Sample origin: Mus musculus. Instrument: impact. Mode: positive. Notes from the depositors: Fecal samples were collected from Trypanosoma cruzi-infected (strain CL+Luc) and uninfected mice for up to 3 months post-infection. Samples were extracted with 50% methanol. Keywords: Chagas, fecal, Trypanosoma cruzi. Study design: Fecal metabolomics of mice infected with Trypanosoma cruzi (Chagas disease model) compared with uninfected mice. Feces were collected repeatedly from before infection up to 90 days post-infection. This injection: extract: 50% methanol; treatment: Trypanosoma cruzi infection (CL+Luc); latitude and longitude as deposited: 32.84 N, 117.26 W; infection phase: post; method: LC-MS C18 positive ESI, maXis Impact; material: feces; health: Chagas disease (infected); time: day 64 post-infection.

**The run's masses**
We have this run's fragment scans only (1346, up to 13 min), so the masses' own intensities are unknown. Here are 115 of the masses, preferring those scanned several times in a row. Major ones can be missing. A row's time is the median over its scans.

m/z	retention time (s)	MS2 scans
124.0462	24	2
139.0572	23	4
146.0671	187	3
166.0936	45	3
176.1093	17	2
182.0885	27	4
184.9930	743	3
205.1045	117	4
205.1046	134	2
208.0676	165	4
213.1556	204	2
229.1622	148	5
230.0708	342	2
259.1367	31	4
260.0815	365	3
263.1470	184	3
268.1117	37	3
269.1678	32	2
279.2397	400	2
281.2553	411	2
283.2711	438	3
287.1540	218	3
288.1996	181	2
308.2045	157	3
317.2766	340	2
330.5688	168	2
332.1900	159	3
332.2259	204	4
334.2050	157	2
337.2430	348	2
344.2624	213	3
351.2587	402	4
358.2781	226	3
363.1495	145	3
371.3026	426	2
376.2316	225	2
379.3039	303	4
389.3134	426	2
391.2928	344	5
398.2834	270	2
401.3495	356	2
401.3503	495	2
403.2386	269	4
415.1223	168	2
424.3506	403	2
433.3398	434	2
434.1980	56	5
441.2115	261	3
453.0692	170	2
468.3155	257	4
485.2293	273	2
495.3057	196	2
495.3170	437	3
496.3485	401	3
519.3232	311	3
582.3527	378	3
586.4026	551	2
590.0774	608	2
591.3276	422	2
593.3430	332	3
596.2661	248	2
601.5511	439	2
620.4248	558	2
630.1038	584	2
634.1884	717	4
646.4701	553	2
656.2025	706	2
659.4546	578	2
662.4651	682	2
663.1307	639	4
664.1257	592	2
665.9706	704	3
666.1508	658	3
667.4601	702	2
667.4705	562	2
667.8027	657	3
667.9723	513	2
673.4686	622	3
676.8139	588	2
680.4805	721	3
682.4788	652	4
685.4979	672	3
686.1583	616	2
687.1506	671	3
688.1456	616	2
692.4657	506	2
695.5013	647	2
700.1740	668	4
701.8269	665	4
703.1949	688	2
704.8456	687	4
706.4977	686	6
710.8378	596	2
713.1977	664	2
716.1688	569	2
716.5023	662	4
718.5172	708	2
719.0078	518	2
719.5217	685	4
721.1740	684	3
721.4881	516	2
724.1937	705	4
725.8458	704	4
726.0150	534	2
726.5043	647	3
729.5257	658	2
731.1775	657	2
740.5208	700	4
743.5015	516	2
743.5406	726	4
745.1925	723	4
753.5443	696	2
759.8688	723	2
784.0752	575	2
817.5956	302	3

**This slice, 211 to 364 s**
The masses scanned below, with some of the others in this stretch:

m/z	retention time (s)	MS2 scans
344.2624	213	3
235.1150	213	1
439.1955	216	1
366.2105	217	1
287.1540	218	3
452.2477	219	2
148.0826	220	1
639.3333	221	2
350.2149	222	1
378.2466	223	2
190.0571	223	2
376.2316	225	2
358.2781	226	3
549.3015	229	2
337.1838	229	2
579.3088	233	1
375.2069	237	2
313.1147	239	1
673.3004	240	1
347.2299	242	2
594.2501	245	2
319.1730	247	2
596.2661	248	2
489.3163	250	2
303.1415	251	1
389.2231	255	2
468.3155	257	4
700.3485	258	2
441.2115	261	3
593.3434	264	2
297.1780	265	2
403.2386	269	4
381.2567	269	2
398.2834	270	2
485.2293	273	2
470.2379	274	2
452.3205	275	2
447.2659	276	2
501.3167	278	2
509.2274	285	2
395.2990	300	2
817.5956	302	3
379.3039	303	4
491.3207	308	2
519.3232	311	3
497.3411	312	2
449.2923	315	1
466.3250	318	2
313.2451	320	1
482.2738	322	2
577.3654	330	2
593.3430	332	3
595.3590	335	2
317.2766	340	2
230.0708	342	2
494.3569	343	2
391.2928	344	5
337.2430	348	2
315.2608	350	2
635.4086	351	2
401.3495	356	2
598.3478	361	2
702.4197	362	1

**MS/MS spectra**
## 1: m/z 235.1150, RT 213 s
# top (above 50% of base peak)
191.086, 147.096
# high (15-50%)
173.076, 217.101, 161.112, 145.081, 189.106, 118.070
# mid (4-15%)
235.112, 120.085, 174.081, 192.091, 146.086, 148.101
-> Tentative composition C17H15O+. This spectrum alone may not be enough to confirm it.

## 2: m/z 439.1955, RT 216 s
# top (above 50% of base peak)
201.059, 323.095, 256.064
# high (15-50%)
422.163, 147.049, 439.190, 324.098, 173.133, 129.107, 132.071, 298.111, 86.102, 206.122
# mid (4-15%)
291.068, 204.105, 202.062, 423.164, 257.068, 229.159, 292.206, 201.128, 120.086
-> Probably not a sample metabolite as such: calcium adduct ion, CaC16H35N2O9+. Confidence 0.51.

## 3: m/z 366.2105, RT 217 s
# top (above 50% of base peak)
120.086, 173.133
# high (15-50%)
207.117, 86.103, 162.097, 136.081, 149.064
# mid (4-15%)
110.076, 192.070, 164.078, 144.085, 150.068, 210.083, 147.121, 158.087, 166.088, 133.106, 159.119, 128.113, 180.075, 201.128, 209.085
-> Small ions: 159.119 C12H15+.

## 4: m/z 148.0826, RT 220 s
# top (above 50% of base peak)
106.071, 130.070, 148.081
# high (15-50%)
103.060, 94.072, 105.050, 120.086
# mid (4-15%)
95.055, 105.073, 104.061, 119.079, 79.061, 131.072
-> Ion C6H14NOS+, likely [M+H]+ of C6H13NOS; structure open. Confidence 0.83.
Annotated peaks: 148.081 C6H14NOS+ (precursor); 130.070 C6H12NS+ (loss of H2O); 120.086 C5H14NS+ (loss of CO); 106.071 C4H12NS+ (loss of C2H2O); 105.073 C5H13S+ (loss of HNCO); 103.060 C5H11S+ (loss of CH3NO)

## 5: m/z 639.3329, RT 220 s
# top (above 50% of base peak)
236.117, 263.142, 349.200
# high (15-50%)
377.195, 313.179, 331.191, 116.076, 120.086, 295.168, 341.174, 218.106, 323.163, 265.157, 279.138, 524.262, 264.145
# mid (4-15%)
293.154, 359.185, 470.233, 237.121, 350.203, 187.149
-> Tentative composition C30H47N4O11+. A better scan would help confirm this. Confidence 0.52.
Annotated peaks: 524.262 C25H38N3O9+; 323.163 C16H23N2O5+; 313.179 C15H25N2O5+; 293.154 C20H21O2+; 265.157 C14H21N2O3+; 263.142 C14H19N2O3+; 187.149 C14H19+

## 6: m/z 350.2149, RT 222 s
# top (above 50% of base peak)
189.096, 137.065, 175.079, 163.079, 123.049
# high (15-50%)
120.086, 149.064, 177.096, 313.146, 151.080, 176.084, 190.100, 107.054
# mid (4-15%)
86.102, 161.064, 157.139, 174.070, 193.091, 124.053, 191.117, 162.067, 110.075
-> Tentative composition C20H32NO2S+. A better scan would help confirm this. Confidence 0.73.
Annotated peaks: 189.096 C9H17O2S+; 177.096 C8H17O2S+; 175.079 C8H15O2S+; 163.079 C7H15O2S+; 161.064 C7H13O2S+; 151.080 C6H15O2S+; 149.064 C6H13O2S+; 137.065 C5H13O2S+; 123.049 C4H11O2S+; 120.086 C5H14NS+; 107.054 C4H11OS+

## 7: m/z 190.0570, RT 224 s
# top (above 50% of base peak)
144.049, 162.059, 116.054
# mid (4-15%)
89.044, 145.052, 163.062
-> Ion C7H12NO3S+, likely [M+H]+ of C7H11NO3S; structure open. Confidence 0.89.
Annotated peaks: 162.059 C6H12NO2S+ (loss of CO); 144.049 C6H10NOS+ (loss of CH2O2); 116.054 C5H10NS+ (loss of C2H2O3)

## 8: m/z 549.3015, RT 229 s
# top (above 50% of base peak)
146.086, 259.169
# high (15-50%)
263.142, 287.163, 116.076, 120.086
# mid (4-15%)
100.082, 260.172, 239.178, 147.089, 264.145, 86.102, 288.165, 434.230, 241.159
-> Tentative formulas, best first: C29H45N2O6S+, score 0.09.

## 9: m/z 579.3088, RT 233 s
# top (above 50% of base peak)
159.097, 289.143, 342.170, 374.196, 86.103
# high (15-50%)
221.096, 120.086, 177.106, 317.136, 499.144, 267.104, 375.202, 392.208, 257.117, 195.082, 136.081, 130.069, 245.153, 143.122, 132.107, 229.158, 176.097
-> No confident match or formula.

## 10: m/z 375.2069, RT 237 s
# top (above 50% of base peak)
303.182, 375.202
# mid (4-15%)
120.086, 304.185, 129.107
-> Tentative composition C19H27N4O4+. A better scan would help confirm this. Confidence 0.53.
Ranked candidates for C19H26N4O4 [M+H]+: CCC(C)C(NC(=O)C(Cc1c[nH]c2ccccc12)NC(=O)CN)C(=O)O (0.07); CC(C)CC(NC(=O)C(Cc1c[nH]c2ccccc12)NC(=O)CN)C(=O)O (0.06); something else (0.87)
Annotated peaks: 375.202 C19H27N4O4+ (precursor); 303.182 C16H23N4O2+ (loss of C3H4O2)

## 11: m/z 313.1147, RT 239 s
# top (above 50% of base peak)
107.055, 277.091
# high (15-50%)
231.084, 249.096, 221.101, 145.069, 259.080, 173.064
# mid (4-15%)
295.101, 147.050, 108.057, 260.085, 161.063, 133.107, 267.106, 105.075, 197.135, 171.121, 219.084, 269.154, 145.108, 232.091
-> Tentative formulas, best first: C15H21O5S+, score 0.21.

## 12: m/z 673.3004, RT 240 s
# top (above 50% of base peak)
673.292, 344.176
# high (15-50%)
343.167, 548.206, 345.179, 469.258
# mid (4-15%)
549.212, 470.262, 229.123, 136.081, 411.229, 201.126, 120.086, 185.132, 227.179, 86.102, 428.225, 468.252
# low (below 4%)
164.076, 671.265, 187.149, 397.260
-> No confident match or formula.

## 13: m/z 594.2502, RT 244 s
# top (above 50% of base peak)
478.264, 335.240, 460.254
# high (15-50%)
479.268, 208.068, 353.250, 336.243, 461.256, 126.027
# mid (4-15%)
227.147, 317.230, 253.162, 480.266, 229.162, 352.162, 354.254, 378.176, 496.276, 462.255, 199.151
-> Ion C26H44NO10S2+, likely [M+H]+ of C26H43NO10S2; structure open. Confidence 0.84.
Annotated peaks: 496.276 C26H42NO6S+ (loss of H2O4S); 227.147 C13H23OS+

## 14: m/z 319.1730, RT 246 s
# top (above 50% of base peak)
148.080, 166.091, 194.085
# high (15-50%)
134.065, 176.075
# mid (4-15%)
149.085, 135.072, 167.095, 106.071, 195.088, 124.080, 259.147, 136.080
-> Tentative formulas, best first: C14H27N2O4S+, score 0.16.

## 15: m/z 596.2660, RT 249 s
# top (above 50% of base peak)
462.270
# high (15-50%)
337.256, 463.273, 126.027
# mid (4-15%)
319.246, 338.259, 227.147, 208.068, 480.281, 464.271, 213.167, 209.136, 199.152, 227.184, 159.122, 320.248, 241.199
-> [M+H]+ of C26H45NO10S2; a weak lead is 3-Sulfocholyltaurine, CC(CCC(=O)NCCS(=O)(=O)O)C1CCC2C3C(O)CC4CC(OS(=O)(=O)O)CCC4(C)C3CC(O)C12C or something close to it. Confidence 0.53.
Ranked candidates for C26H45NO10S2 [M+H]+: 3-Sulfocholyltaurine, CC(CCC(=O)NCCS(=O)(=O)O)C1CCC2C3C(O)CC4CC(OS(=O)(=O)O)CCC4(C)C3CC(O)C12C (0.40); CC(CCC(=O)NCCS(=O)(=O)O)C1CCC2C3C(OS(=O)(=O)O)CC4CC(O)CCC4(C)C3CC(O)C12C (0.13); CC(CCC(=O)NCCS(=O)(=O)O)C1CCC2C3C(OS(=O)(=O)O)C(O)C4CC(O)CCC4(C)C3CCC12C (0.06); something else (0.41)
Annotated peaks: 227.184 C14H27S+; 227.147 C13H23OS+; 213.167 C13H25S+; 209.136 C13H21S+; 199.152 C12H23S+; 159.122 C9H19S+

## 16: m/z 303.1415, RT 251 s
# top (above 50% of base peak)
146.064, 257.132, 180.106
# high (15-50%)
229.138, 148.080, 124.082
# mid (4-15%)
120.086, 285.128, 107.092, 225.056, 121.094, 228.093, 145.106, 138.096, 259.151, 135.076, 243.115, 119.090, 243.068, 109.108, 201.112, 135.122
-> Tentative composition C13H23N2O4S+. A better scan would help confirm this. Confidence 0.65.
Annotated peaks: 285.128 C13H21N2O3S+ (loss of H2O); 259.151 C12H23N2O2S+ (loss of CO2); 257.132 C12H21N2O2S+ (loss of CH2O2); 243.068 C11H15O4S+ (loss of C2H8N2); 229.138 C11H21N2OS+ (loss of C2H2O3); 201.112 C10H17O4+; 180.106 C7H18NO2S+; 148.080 C6H14NOS+; 146.064 C6H12NOS+; 145.106 C8H17S+; 135.076 C4H11N2O3+; 120.086 C5H14NS+; 119.090 C6H15S+

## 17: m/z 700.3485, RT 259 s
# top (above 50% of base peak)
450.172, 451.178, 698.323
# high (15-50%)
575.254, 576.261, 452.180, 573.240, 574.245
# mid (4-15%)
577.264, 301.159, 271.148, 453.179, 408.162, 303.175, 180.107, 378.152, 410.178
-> Not annotated.

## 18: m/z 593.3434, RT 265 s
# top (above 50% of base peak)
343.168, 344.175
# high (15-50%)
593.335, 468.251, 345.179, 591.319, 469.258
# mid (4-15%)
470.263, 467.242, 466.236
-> Ion C33H45N4O6+, likely [M+H]+ of C33H44N4O6; structure open. Confidence 0.88. Class: Tetrapyrroles and derivatives.
Ranked candidates for C33H44N4O6 [M+H]+: CCC1=C(C)C(=O)NC1CC1=NC(=Cc2[nH]c(CC3NC(=O)C(CC)C3C)c(C)c2CCC(=O)O)C(CCC(=O)O)=C1C (in silico) (0.12); CCC=C(C)C(Cc1[nH]c(C=C2N=C(CC3NC(=O)C(C)=C3CC)C(C)=C2CCC(=O)O)c(CCC(=O)O)c1C)NC=O (0.04); something else (0.84)
Annotated peaks: 593.335 C33H45N4O6+ (precursor); 469.258 C28H37O6+; 468.251 C26H34N3O5+; 467.242 C28H35O6+; 466.236 C26H32N3O5+

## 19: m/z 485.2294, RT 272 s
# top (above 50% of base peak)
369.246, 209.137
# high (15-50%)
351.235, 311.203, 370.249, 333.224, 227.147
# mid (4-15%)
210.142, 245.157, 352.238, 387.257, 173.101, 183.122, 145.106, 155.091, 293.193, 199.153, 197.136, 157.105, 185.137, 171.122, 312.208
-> Tentative composition C24H38O8P+.

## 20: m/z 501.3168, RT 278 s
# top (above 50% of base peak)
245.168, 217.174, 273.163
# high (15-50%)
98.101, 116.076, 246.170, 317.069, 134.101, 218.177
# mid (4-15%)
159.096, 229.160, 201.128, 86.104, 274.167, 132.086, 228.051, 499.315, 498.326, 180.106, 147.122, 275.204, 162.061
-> Tentative formulas, best first: C29H45N2O3S+, score 0.09.

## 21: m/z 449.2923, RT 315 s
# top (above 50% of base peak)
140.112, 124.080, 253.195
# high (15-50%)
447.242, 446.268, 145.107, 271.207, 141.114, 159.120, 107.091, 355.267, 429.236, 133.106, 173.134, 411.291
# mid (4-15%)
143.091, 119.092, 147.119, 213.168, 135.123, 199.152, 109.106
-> Tentative composition C24H42NaO6+. This ion alone may not settle the call. Much of the strong signal is not assigned to this ion.

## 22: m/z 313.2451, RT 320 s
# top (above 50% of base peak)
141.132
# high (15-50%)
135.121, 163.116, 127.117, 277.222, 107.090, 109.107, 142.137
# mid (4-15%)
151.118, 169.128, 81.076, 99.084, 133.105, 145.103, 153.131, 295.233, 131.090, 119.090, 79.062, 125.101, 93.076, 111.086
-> Neutral losses: H2O to 295.233.

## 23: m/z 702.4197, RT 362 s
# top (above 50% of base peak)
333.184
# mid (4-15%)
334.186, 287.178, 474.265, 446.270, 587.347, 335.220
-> Unassigned.

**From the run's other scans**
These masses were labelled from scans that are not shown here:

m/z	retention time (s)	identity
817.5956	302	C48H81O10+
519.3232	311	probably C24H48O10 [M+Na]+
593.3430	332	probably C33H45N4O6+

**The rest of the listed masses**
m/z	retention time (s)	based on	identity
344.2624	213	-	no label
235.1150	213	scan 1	tentatively C17H15O+
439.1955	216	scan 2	probably a calcium adduct ion
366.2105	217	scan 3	no label
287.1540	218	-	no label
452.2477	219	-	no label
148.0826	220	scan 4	probably C6H13NOS [M+H]+
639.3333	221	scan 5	tentatively C30H47N4O11+
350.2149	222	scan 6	tentatively C20H32NO2S+
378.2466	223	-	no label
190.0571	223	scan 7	probably C7H11NO3S [M+H]+
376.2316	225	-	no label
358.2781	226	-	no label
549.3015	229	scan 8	no label
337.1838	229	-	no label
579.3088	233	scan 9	no label
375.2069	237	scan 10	tentatively C19H27N4O4+
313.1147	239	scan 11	no label
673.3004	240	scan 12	no label
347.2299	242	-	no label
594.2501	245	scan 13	probably C26H43NO10S2 [M+H]+
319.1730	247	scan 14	no label
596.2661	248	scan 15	tentatively 3-Sulfocholyltaurine or an isomer, C26H45NO10S2 [M+H]+
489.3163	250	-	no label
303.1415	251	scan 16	tentatively C13H23N2O4S+
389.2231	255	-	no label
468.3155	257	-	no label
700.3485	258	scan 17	no label
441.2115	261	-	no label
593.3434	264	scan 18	probably C33H44N4O6 [M+H]+
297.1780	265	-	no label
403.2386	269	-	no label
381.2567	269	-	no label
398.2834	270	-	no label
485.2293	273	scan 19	tentatively C24H38O8P+
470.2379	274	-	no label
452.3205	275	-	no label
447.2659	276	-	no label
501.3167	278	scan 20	no label
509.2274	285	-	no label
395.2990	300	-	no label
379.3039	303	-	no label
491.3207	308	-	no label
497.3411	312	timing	probably [M+H]+ of the molecule that gives 519.3232 (C24H48O10)
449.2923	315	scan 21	tentatively C24H42NaO6+ (the spectrum may be mixed)
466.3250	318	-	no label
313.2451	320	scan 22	no label
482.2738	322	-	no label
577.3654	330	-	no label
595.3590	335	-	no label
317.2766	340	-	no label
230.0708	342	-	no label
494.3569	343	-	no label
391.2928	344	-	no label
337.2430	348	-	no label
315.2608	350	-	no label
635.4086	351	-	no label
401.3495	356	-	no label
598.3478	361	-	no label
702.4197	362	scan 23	no label

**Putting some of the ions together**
- At 311 s, 2 masses probably come from one molecule, C24H48O10: 519.3232 [M+Na]+ and 497.3411 [M+H]+.